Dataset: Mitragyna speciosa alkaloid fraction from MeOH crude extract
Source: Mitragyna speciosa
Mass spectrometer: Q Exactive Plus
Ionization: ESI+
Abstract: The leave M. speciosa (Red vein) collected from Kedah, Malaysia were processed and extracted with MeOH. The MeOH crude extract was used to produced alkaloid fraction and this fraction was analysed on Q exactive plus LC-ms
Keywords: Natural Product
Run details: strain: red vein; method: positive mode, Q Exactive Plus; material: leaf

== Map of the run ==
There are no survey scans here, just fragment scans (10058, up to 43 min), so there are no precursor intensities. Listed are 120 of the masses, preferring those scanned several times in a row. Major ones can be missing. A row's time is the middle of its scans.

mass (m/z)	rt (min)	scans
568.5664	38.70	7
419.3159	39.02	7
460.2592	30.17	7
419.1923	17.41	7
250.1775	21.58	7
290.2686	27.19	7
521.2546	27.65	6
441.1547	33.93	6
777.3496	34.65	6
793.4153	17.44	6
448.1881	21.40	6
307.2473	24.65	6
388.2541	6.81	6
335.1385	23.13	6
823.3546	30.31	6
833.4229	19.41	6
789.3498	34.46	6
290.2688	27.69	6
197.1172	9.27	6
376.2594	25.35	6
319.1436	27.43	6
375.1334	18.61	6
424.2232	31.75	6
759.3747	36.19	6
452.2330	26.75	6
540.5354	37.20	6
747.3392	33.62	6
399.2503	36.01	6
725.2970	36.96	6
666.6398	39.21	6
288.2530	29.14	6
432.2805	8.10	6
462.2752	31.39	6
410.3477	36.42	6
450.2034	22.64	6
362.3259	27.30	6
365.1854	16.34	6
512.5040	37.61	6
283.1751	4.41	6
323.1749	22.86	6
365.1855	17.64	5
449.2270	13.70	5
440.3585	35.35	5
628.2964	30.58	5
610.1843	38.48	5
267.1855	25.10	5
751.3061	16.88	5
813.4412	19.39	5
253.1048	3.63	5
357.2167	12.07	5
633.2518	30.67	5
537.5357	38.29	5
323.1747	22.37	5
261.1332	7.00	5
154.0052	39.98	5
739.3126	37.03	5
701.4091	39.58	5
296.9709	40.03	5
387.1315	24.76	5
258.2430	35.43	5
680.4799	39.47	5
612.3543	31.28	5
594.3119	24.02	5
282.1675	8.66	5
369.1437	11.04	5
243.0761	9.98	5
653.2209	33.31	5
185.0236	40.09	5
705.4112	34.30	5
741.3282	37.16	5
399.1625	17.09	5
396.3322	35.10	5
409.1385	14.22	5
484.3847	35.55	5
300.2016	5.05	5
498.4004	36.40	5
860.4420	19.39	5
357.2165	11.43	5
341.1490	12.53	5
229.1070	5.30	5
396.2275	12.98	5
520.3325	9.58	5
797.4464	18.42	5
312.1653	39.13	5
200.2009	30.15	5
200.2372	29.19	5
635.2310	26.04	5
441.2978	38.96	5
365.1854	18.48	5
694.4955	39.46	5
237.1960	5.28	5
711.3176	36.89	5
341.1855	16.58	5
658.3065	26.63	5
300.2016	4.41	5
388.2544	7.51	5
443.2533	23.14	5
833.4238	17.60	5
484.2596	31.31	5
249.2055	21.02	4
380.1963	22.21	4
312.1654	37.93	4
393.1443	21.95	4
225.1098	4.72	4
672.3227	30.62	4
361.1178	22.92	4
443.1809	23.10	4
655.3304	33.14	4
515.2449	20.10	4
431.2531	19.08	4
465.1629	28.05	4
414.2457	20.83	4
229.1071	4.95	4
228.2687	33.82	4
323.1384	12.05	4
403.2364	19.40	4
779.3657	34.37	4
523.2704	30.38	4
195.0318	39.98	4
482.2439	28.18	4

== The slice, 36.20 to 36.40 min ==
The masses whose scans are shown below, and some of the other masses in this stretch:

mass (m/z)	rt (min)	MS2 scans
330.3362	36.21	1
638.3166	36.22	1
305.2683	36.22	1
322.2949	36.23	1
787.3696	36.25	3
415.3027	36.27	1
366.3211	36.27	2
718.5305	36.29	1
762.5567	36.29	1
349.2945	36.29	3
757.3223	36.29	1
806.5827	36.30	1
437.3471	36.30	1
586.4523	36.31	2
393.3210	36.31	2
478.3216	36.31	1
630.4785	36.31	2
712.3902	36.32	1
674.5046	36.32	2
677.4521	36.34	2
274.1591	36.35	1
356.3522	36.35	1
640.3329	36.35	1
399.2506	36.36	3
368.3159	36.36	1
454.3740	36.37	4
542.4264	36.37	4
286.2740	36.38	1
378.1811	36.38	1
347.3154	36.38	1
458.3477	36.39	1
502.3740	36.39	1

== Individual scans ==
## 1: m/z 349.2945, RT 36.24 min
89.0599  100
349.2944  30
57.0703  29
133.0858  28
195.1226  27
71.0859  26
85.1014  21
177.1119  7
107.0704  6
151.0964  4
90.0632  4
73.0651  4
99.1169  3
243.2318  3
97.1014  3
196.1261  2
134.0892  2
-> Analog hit: 3,6,9,12-Tetraoxatetracosan-1-ol | CCCCCCCCCCCCOCCOCCOCCOCCO | [M+H]+ | delta -14.0157 | -CH2. (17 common, 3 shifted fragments) Ion C19H41O5+, neutral C19H40O5. Suggests one CH2 fewer (demethylated form or lower homolog). The formula is firmer than the structure.
Annotated peaks:
- m/z 349.2944 C19H41O5+ (precursor)
- m/z 243.2318 C15H31O2+
- m/z 195.1226 C8H19O5+
- m/z 151.0964 C6H15O4+
- m/z 107.0704 C4H11O3+
- m/z 99.1169 C7H15+
- m/z 97.1014 C7H13+
- m/z 85.1014 C6H13+
- m/z 73.0651 C4H9O+
- m/z 71.0859 C5H11+
- m/z 57.0703 C4H9+

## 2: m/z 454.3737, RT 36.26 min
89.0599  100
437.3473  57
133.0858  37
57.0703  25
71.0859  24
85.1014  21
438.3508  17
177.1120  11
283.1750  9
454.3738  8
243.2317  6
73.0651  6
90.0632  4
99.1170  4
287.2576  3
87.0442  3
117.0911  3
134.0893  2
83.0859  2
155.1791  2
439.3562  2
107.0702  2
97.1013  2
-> [M+NH4]+ of C23H48O7; a weak lead is CCCCCCCCCCCOCCOCCOCCOCCOCCOCCO or something close to it. Class: Organooxygen compounds.
Annotated peaks:
- m/z 454.3738 C23H52NO7+ (precursor)
- m/z 437.3473 C23H49O7+
- m/z 283.1750 C12H27O7+
- m/z 243.2317 C15H31O2+
- m/z 177.1120 C8H17O4+
- m/z 133.0858 C6H13O3+
- m/z 99.1170 C7H15+
- m/z 89.0599 C4H9O2+
- m/z 85.1014 C6H13+
- m/z 73.0651 C4H9O+
- m/z 71.0859 C5H11+
- m/z 57.0703 C4H9+

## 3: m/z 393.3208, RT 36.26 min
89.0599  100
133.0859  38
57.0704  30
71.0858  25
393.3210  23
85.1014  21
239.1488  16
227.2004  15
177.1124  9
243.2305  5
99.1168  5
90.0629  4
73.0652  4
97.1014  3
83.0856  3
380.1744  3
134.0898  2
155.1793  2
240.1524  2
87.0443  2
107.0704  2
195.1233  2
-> The ion is C21H45O6+. Class: Organooxygen compounds.
Annotated peaks:
- m/z 393.3210 C21H45O6+ (precursor)
- m/z 243.2305 C15H31O2+
- m/z 239.1488 C10H23O6+
- m/z 99.1168 C7H15+
- m/z 85.1014 C6H13+
- m/z 73.0652 C4H9O+
- m/z 71.0858 C5H11+
- m/z 57.0704 C4H9+

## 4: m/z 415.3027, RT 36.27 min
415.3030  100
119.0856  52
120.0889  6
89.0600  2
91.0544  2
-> [M+Na]+ of C21H44O6; a weak lead is 2-[2-[2-[2-(2-undecoxyethoxy)ethoxy]ethoxy]ethoxy]ethanol, CCCCCCCCCCCOCCOCCOCCOCCOCCO or something close to it. Class: Organooxygen compounds. Another ion of the same compound would help confirm this.
Annotated peaks:
- m/z 415.3030 C21H44NaO6+ (precursor)
- m/z 119.0856 C9H11+

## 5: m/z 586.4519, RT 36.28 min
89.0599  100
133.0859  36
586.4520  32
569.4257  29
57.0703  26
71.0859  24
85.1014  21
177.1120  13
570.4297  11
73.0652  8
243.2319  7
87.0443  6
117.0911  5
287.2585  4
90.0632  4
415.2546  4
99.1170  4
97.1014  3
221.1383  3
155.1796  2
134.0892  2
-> [M+NH4]+ of C29H60O10; a weak lead is CCCCCCCCCCCOCCOCCOCCOCCOCCOCCOCCOCCOCCO or something close to it. Class: Organooxygen compounds.
Annotated peaks:
- m/z 586.4520 C29H64NO10+ (precursor)
- m/z 569.4257 C29H61O10+
- m/z 415.2546 C18H39O10+
- m/z 287.2585 C17H35O3+
- m/z 243.2319 C15H31O2+
- m/z 177.1120 C8H17O4+
- m/z 133.0859 C6H13O3+
- m/z 117.0911 C6H13O2+
- m/z 89.0599 C4H9O2+
- m/z 87.0443 C4H7O2+
- m/z 85.1014 C6H13+
- m/z 73.0652 C4H9O+
- m/z 71.0859 C5H11+
- m/z 57.0703 C4H9+

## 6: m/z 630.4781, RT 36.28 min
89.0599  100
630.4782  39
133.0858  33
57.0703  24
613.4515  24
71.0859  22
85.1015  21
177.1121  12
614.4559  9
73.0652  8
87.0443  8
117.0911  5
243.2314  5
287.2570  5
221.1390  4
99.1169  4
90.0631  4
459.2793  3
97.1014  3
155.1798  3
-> [M+NH4]+ of C31H64O11; a weak lead is CCCCCCCCCCCOCCOCCOCCOCCOCCOCCOCCOCCOCCOCCO or something close to it. Class: Organooxygen compounds.
Annotated peaks:
- m/z 630.4782 C31H68NO11+ (precursor)
- m/z 613.4515 C31H65O11+
- m/z 287.2570 C17H35O3+
- m/z 243.2314 C15H31O2+
- m/z 221.1390 C10H21O5+
- m/z 177.1121 C8H17O4+
- m/z 133.0858 C6H13O3+
- m/z 117.0911 C6H13O2+
- m/z 89.0599 C4H9O2+
- m/z 87.0443 C4H7O2+
- m/z 85.1015 C6H13+
- m/z 73.0652 C4H9O+
- m/z 71.0859 C5H11+
- m/z 57.0703 C4H9+

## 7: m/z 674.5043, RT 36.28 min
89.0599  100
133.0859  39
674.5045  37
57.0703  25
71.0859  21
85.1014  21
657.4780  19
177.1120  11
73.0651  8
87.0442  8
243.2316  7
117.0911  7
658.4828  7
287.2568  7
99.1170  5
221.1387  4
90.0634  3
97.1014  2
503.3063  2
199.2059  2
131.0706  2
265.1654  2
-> [M+NH4]+ of C33H68O12; a weak lead is CCCCCCCCCCCOCCOCCOCCOCCOCCOCCOCCOCCOCCOCCOCCO or something close to it. Class: Organooxygen compounds.
Annotated peaks:
- m/z 674.5045 C33H72NO12+ (precursor)
- m/z 657.4780 C33H69O12+
- m/z 287.2568 C17H35O3+
- m/z 243.2316 C15H31O2+
- m/z 177.1120 C8H17O4+
- m/z 133.0859 C6H13O3+
- m/z 117.0911 C6H13O2+
- m/z 99.1170 C7H15+
- m/z 89.0599 C4H9O2+
- m/z 87.0442 C4H7O2+
- m/z 85.1014 C6H13+
- m/z 73.0651 C4H9O+
- m/z 71.0859 C5H11+
- m/z 57.0703 C4H9+

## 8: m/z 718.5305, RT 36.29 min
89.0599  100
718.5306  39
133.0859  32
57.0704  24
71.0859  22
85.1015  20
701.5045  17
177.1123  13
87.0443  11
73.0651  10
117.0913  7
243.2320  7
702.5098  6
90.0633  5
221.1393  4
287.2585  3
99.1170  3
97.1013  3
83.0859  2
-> C35H76NO13+; most likely C35H72O13 as [M+NH4]+. No structure assigned. Class: Organooxygen compounds.
Possible structures for C35H72O13 [M+NH4]+ (probability):
- CCCCCCCCCCCOCCOCCOCCOCCOCCOCCOCCOCCOCCOCCOCCOCCO, p=0.48
- none of these, p=0.52
Annotated peaks:
- m/z 718.5306 C35H76NO13+ (precursor)
- m/z 701.5045 C35H73O13+
- m/z 243.2320 C15H31O2+
- m/z 177.1123 C8H17O4+
- m/z 133.0859 C6H13O3+
- m/z 117.0913 C6H13O2+
- m/z 89.0599 C4H9O2+
- m/z 87.0443 C4H7O2+
- m/z 85.1015 C6H13+
- m/z 73.0651 C4H9O+
- m/z 71.0859 C5H11+
- m/z 57.0704 C4H9+

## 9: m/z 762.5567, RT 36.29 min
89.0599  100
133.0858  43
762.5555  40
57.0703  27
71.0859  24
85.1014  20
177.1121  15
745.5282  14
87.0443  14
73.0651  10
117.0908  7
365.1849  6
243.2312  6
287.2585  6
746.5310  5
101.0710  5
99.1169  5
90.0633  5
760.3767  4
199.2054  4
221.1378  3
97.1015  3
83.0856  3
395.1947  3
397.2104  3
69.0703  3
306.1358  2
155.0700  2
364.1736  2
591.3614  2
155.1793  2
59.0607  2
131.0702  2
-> C37H80NO14+; most likely C37H76O14 as [M+NH4]+. No structure assigned. Class: Organooxygen compounds.
Possible structures for C37H76O14 [M+NH4]+ (probability):
- CCCCCCCCCCCOCCOCCOCCOCCOCCOCCOCCOCCOCCOCCOCCOCCOCCO, p=0.46
- none of these, p=0.54
Annotated peaks:
- m/z 762.5555 C37H80NO14+ (precursor)
- m/z 745.5282 C37H77O14+
- m/z 287.2585 C17H35O3+
- m/z 243.2312 C15H31O2+
- m/z 177.1121 C8H17O4+
- m/z 133.0858 C6H13O3+
- m/z 117.0908 C6H13O2+
- m/z 99.1169 C7H15+
- m/z 89.0599 C4H9O2+
- m/z 87.0443 C4H7O2+
- m/z 85.1014 C6H13+
- m/z 73.0651 C4H9O+
- m/z 71.0859 C5H11+
- m/z 57.0703 C4H9+

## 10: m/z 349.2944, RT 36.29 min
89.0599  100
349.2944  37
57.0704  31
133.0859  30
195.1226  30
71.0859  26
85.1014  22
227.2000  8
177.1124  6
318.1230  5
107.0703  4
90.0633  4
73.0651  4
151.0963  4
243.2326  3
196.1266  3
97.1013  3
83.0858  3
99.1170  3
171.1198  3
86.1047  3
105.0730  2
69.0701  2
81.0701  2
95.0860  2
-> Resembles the [M+H]+ spectrum of 3,6,9,12-Tetraoxatetracosan-1-ol (CCCCCCCCCCCCOCCOCCOCCOCCO, m/z 363.3105); the precursor differs by -CH2. 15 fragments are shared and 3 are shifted. So [M+H]+ of C19H40O5. Likely change: one CH2 fewer (demethylated form or lower homolog). The formula is firmer than the structure.
Annotated peaks:
- m/z 349.2944 C19H41O5+ (precursor)
- m/z 243.2326 C15H31O2+
- m/z 195.1226 C8H19O5+
- m/z 151.0963 C6H15O4+
- m/z 107.0703 C4H11O3+
- m/z 99.1170 C7H15+
- m/z 97.1013 C7H13+
- m/z 85.1014 C6H13+
- m/z 83.0858 C6H11+
- m/z 73.0651 C4H9O+
- m/z 71.0859 C5H11+
- m/z 69.0701 C5H9+
- m/z 57.0704 C4H9+

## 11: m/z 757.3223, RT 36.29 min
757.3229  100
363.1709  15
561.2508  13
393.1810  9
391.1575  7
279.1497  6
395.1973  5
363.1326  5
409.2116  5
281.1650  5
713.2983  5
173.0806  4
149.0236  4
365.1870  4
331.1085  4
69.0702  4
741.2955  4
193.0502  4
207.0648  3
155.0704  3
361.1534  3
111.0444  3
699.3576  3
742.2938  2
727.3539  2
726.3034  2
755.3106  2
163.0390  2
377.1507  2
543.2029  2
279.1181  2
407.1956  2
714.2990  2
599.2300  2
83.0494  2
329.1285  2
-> By mass alone: 111.0444 C6H7O2+, 83.0494 C5H7O+, 69.0702 C5H9+. Formula candidates: C31H53N2O19+ 0.16.

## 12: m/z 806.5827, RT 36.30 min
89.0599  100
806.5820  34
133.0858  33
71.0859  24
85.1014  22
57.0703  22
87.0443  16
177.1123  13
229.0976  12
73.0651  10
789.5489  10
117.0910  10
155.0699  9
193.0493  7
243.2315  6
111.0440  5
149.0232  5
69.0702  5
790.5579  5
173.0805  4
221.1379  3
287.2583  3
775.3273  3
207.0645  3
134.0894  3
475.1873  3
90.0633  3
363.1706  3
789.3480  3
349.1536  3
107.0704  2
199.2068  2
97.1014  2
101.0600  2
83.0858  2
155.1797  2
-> [M+NH4]+ of C39H80O15; a weak lead is CCCCCCCCCCCOCCOCCOCCOCCOCCOCCOCCOCCOCCOCCOCCOCCOCCOCCO or something close to it. Class: Organooxygen compounds.
Possible structures for C39H80O15 [M+NH4]+ (probability):
- CCCCCCCCCCCOCCOCCOCCOCCOCCOCCOCCOCCOCCOCCOCCOCCOCCOCCO, p=0.38
- none of these, p=0.62
Annotated peaks:
- m/z 806.5820 C39H84NO15+ (precursor)
- m/z 243.2315 C15H31O2+
- m/z 193.0493 C10H9O4+
- m/z 177.1123 C8H17O4+
- m/z 173.0805 C8H13O4+
- m/z 155.0699 C8H11O3+
- m/z 149.0232 C8H5O3+
- m/z 133.0858 C6H13O3+
- m/z 117.0910 C6H13O2+
- m/z 111.0440 C6H7O2+
- m/z 89.0599 C4H9O2+
- m/z 87.0443 C4H7O2+
- m/z 85.1014 C6H13+
- m/z 73.0651 C4H9O+
- m/z 71.0859 C5H11+
- m/z 69.0702 C5H9+
- m/z 57.0703 C4H9+

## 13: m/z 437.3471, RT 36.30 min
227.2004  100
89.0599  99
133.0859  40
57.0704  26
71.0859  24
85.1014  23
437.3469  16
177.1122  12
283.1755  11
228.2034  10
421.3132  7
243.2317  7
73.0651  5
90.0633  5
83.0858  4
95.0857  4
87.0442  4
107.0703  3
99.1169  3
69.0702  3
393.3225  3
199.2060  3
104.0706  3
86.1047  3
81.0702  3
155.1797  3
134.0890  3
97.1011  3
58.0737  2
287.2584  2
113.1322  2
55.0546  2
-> Comes out with scan 2, and together they fit one molecule, C23H48O7, as [M+NH4]+ there and [M+H]+ here. The ion is then C23H49O7+.
Possible structures for C23H48O7 [M+H]+ (probability):
- CCCCCCCCCCCOCCOCCOCCOCCOCCOCCO, p=0.47
- none of these, p=0.53
Annotated peaks:
- m/z 437.3469 C23H49O7+ (precursor)
- m/z 283.1755 C12H27O7+
- m/z 243.2317 C15H31O2+
- m/z 227.2004 C14H27O2+
- m/z 177.1122 C8H17O4+
- m/z 133.0859 C6H13O3+
- m/z 95.0857 C7H11+
- m/z 89.0599 C4H9O2+
- m/z 85.1014 C6H13+
- m/z 83.0858 C6H11+
- m/z 73.0651 C4H9O+
- m/z 71.0859 C5H11+
- m/z 57.0704 C4H9+

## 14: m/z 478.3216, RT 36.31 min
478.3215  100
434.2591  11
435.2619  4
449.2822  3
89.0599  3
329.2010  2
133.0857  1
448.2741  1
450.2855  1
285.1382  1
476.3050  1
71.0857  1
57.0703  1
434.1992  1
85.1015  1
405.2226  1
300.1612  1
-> [M+H]+ of C33H39N3; best candidate, uncertain: CCN=C1C=CC(=C(c2ccc(N(CC)CC)cc2)c2ccc(N(CC)CC)cc2)c2ccccc21. Class: Benzene and substituted derivatives.
Possible structures (probability):
- CCN=C1C=CC(=C(c2ccc(N(CC)CC)cc2)c2ccc(N(CC)CC)cc2)c2ccccc21 as [M+H]+, p=0.51
- cascade blue, CCNc1cc(C(=C2C=CC(=[N+](CC)CC)C=C2)c2ccc(N(CC)CC)cc2)cc2ccccc12 as [M]+, p=0.08
- CCN=C1C=C(c2ccc(N(CC)CC)cc2)C(=Cc2ccc(N(CC)CC)cc2)c2ccccc21 as [M+H]+, p=0.06
- none of these, p=0.35
Annotated peaks:
- m/z 478.3215 C33H40N3+ (precursor)
- m/z 449.2822 C31H35N3+•
- m/z 448.2741 C31H34N3+
- m/z 434.2591 C30H32N3+
- m/z 329.2010 C23H25N2+
- m/z 285.1382 C20H17N2+
- m/z 85.1015 C6H13+
- m/z 71.0857 C5H11+
- m/z 57.0703 C4H9+

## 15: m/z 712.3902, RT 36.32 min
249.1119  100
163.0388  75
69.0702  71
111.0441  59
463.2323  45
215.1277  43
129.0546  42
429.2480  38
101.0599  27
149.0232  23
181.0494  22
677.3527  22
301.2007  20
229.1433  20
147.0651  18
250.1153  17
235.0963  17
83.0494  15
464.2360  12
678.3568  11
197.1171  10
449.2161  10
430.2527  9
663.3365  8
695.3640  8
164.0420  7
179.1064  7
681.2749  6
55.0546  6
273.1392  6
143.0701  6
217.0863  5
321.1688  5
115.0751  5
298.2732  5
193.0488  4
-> Tentative composition C36H58NO13+.
Annotated peaks:
- m/z 695.3640 C36H55O13+
- m/z 677.3527 C36H53O12+
- m/z 663.3365 C35H51O12+
- m/z 463.2323 C25H35O8+
- m/z 449.2161 C24H33O8+
- m/z 429.2480 C22H37O8+
- m/z 321.1688 C18H25O5+
- m/z 301.2007 C16H29O5+
- m/z 298.2732 C18H36NO2+
- m/z 249.1119 C14H17O4+
- m/z 235.0963 C13H15O4+
- m/z 229.1433 C12H21O4+
- m/z 217.0863 C13H13O3+
- m/z 215.1277 C11H19O4+
- m/z 197.1171 C11H17O3+
- m/z 193.0488 C10H9O4+
- m/z 181.0494 C9H9O4+
- m/z 179.1064 C11H15O2+
- m/z 163.0388 C9H7O3+
- m/z 149.0232 C8H5O3+
- m/z 147.0651 C6H11O4+
- m/z 143.0701 C7H11O3+
- m/z 129.0546 C6H9O3+
- m/z 115.0751 C6H11O2+
- m/z 111.0441 C6H7O2+
- m/z 101.0599 C5H9O2+
- m/z 83.0494 C5H7O+
- m/z 69.0702 C5H9+
- m/z 55.0546 C4H7+

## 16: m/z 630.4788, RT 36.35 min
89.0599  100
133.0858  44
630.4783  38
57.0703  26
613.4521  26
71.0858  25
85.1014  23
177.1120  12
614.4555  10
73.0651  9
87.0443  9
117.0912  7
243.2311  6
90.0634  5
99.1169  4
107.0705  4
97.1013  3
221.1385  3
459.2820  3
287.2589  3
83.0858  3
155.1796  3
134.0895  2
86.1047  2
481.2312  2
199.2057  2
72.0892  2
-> [M+NH4]+ of C31H64O11; a weak lead is CCCCCCCCCCCOCCOCCOCCOCCOCCOCCOCCOCCOCCOCCO or something close to it. Class: Organooxygen compounds.
Annotated peaks:
- m/z 630.4783 C31H68NO11+ (precursor)
- m/z 613.4521 C31H65O11+
- m/z 243.2311 C15H31O2+
- m/z 177.1120 C8H17O4+
- m/z 133.0858 C6H13O3+
- m/z 117.0912 C6H13O2+
- m/z 99.1169 C7H15+
- m/z 89.0599 C4H9O2+
- m/z 87.0443 C4H7O2+
- m/z 85.1014 C6H13+
- m/z 73.0651 C4H9O+
- m/z 71.0858 C5H11+
- m/z 57.0703 C4H9+

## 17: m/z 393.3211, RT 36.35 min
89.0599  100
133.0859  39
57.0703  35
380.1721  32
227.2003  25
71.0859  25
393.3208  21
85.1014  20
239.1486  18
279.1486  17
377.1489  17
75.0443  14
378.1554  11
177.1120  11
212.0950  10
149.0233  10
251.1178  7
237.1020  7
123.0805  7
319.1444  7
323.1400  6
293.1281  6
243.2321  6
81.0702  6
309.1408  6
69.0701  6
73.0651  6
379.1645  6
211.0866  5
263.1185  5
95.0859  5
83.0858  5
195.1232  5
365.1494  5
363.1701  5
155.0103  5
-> Comes out with scan 4, and together they fit one molecule, C21H44O6, as [M+Na]+ there and [M+H]+ here. The ion is then C21H45O6+.
Possible structures for C21H44O6 [M+H]+ (probability):
- 2-[2-[2-[2-(2-undecoxyethoxy)ethoxy]ethoxy]ethoxy]ethanol, CCCCCCCCCCCOCCOCCOCCOCCOCCO, p=0.19
- CCCCCCCC(C)CCOCCOCCOCCOCCOCCO, p=0.07
- CCCCCCCCC(C)COCCOCCOCCOCCOCCO, p=0.06
- CCCCCCCCCC(C)OCCOCCOCCOCCOCCO, p=0.06
- CCCCCCC(C)CCCOCCOCCOCCOCCOCCO, p=0.06
- none of these, p=0.56
Annotated peaks:
- m/z 393.3208 C21H45O6+ (precursor)
- m/z 243.2321 C15H31O2+
- m/z 239.1486 C10H23O6+
- m/z 195.1232 C8H19O5+
- m/z 123.0805 C8H11O+
- m/z 95.0859 C7H11+
- m/z 85.1014 C6H13+
- m/z 83.0858 C6H11+
- m/z 81.0702 C6H9+
- m/z 75.0443 C3H7O2+
- m/z 73.0651 C4H9O+
- m/z 71.0859 C5H11+
- m/z 69.0701 C5H9+
- m/z 57.0703 C4H9+

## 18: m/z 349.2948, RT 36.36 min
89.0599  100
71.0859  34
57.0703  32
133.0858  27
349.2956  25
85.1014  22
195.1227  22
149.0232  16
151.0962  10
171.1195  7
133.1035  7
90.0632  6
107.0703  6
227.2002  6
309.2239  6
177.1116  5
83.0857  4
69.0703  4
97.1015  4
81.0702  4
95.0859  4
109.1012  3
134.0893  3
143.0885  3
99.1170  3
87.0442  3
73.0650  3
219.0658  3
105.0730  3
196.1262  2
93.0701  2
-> The ion is C19H41O5+. Class: Organooxygen compounds.
Annotated peaks:
- m/z 349.2956 C19H41O5+ (precursor)
- m/z 195.1227 C8H19O5+
- m/z 151.0962 C6H15O4+
- m/z 107.0703 C4H11O3+
- m/z 97.1015 C7H13+
- m/z 85.1014 C6H13+
- m/z 83.0857 C6H11+
- m/z 71.0859 C5H11+
- m/z 69.0703 C5H9+
- m/z 57.0703 C4H9+

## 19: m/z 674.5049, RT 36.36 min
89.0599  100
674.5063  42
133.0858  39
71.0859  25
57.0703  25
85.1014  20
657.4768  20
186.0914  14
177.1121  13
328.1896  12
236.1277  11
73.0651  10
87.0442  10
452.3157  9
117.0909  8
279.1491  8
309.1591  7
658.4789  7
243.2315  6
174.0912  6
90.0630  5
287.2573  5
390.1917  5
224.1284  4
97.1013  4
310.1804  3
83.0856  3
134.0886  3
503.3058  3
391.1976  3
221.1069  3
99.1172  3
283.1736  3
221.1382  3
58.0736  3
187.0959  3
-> [M+NH4]+ of C33H68O12; a weak lead is CCCCCCCCCCCOCCOCCOCCOCCOCCOCCOCCOCCOCCOCCOCCO or something close to it. Class: Organooxygen compounds.
Annotated peaks:
- m/z 674.5063 C33H72NO12+ (precursor)
- m/z 657.4768 C33H69O12+
- m/z 328.1896 C20H26NO3+
- m/z 287.2573 C17H35O3+
- m/z 243.2315 C15H31O2+
- m/z 236.1277 C13H18NO3+
- m/z 224.1284 C12H18NO3+
- m/z 186.0914 C12H12NO+
- m/z 177.1121 C8H17O4+
- m/z 174.0912 C11H12NO+
- m/z 133.0858 C6H13O3+
- m/z 117.0909 C6H13O2+
- m/z 97.1013 C7H13+
- m/z 89.0599 C4H9O2+
- m/z 87.0442 C4H7O2+
- m/z 85.1014 C6H13+
- m/z 73.0651 C4H9O+
- m/z 71.0859 C5H11+
- m/z 57.0703 C4H9+

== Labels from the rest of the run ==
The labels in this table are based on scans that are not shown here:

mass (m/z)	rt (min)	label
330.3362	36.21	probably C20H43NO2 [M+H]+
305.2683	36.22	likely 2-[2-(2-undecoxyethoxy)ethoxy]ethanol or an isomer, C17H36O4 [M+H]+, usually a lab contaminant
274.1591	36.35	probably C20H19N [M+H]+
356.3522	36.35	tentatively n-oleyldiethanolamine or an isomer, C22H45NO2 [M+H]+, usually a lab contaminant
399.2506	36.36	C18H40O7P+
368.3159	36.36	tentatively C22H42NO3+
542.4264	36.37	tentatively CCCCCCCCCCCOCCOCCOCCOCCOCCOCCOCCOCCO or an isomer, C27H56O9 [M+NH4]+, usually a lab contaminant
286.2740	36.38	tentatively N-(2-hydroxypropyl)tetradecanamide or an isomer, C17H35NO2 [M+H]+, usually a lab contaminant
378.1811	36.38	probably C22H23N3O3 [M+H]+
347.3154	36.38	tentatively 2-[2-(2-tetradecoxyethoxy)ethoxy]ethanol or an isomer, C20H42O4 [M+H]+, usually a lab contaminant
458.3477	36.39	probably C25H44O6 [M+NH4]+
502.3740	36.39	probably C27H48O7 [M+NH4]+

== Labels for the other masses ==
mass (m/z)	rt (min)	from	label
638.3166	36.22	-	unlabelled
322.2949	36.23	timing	probably [M+NH4]+ of the molecule that gives 305.2683 (likely 2-[2-(2-undecoxyethoxy)ethoxy]ethanol or an isomer), usually a lab contaminant
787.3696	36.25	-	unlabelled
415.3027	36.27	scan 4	tentatively 2-[2-[2-[2-(2-undecoxyethoxy)ethoxy]ethoxy]ethoxy]ethanol or an isomer, C21H44O6 [M+Na]+, usually a lab contaminant
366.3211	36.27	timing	probably [M+NH4]+ of the molecule that gives 349.2945 (C19H40O5)
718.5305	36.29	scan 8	probably C35H72O13 [M+NH4]+
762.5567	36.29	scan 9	probably C37H76O14 [M+NH4]+
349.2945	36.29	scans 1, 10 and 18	probably C19H40O5 [M+H]+
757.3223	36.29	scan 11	unlabelled
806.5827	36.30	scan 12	tentatively CCCCCCCCCCCOCCOCCOCCOCCOCCOCCOCCOCCOCCOCCOCCOCCOCCOCCO or an isomer, C39H80O15 [M+NH4]+, usually a lab contaminant
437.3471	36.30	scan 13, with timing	probably [M+H]+ of the molecule that gives 454.3740 (tentatively CCCCCCCCCCCOCCOCCOCCOCCOCCOCCO or an isomer), usually a lab contaminant
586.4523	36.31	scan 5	tentatively CCCCCCCCCCCOCCOCCOCCOCCOCCOCCOCCOCCOCCO or an isomer, C29H60O10 [M+NH4]+, usually a lab contaminant
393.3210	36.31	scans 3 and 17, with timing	probably [M+H]+ of the molecule that gives 415.3027 (C21H44O6), usually a lab contaminant
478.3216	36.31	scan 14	tentatively CCN=C1C=CC(=C(c2ccc(N(CC)CC)cc2)c2ccc(N(CC)CC)cc2)c2ccccc21, C33H39N3 [M+H]+, usually a lab contaminant
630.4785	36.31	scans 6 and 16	tentatively CCCCCCCCCCCOCCOCCOCCOCCOCCOCCOCCOCCOCCOCCO or an isomer, C31H64O11 [M+NH4]+, usually a lab contaminant
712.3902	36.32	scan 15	tentatively C36H58NO13+
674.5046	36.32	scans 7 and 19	tentatively CCCCCCCCCCCOCCOCCOCCOCCOCCOCCOCCOCCOCCOCCOCCO or an isomer, C33H68O12 [M+NH4]+, usually a lab contaminant
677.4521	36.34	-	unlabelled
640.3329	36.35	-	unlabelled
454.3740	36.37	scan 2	tentatively CCCCCCCCCCCOCCOCCOCCOCCOCCOCCO or an isomer, C23H48O7 [M+NH4]+, usually a lab contaminant

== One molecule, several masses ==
- At 36.22 min, 2 masses probably come from one molecule, likely 2-[2-(2-undecoxyethoxy)ethoxy]ethanol or an isomer (C17H36O4), usually a lab contaminant: 305.2683 [M+H]+ and 322.2949 [M+NH4]+.
- At 36.27 min, 2 masses probably come from one molecule, tentatively 2-[2-[2-[2-(2-undecoxyethoxy)ethoxy]ethoxy]ethoxy]ethanol or an isomer (C21H44O6), usually a lab contaminant: 415.3027 [M+Na]+ and 393.3210 [M+H]+.
- At 36.29 min, 2 masses probably come from one molecule, C19H40O5: 349.2945 [M+H]+ and 366.3211 [M+NH4]+.
- At 36.37 min, 2 masses probably come from one molecule, tentatively CCCCCCCCCCCOCCOCCOCCOCCOCCOCCO or an isomer (C23H48O7), usually a lab contaminant: 454.3740 [M+NH4]+ and 437.3471 [M+H]+.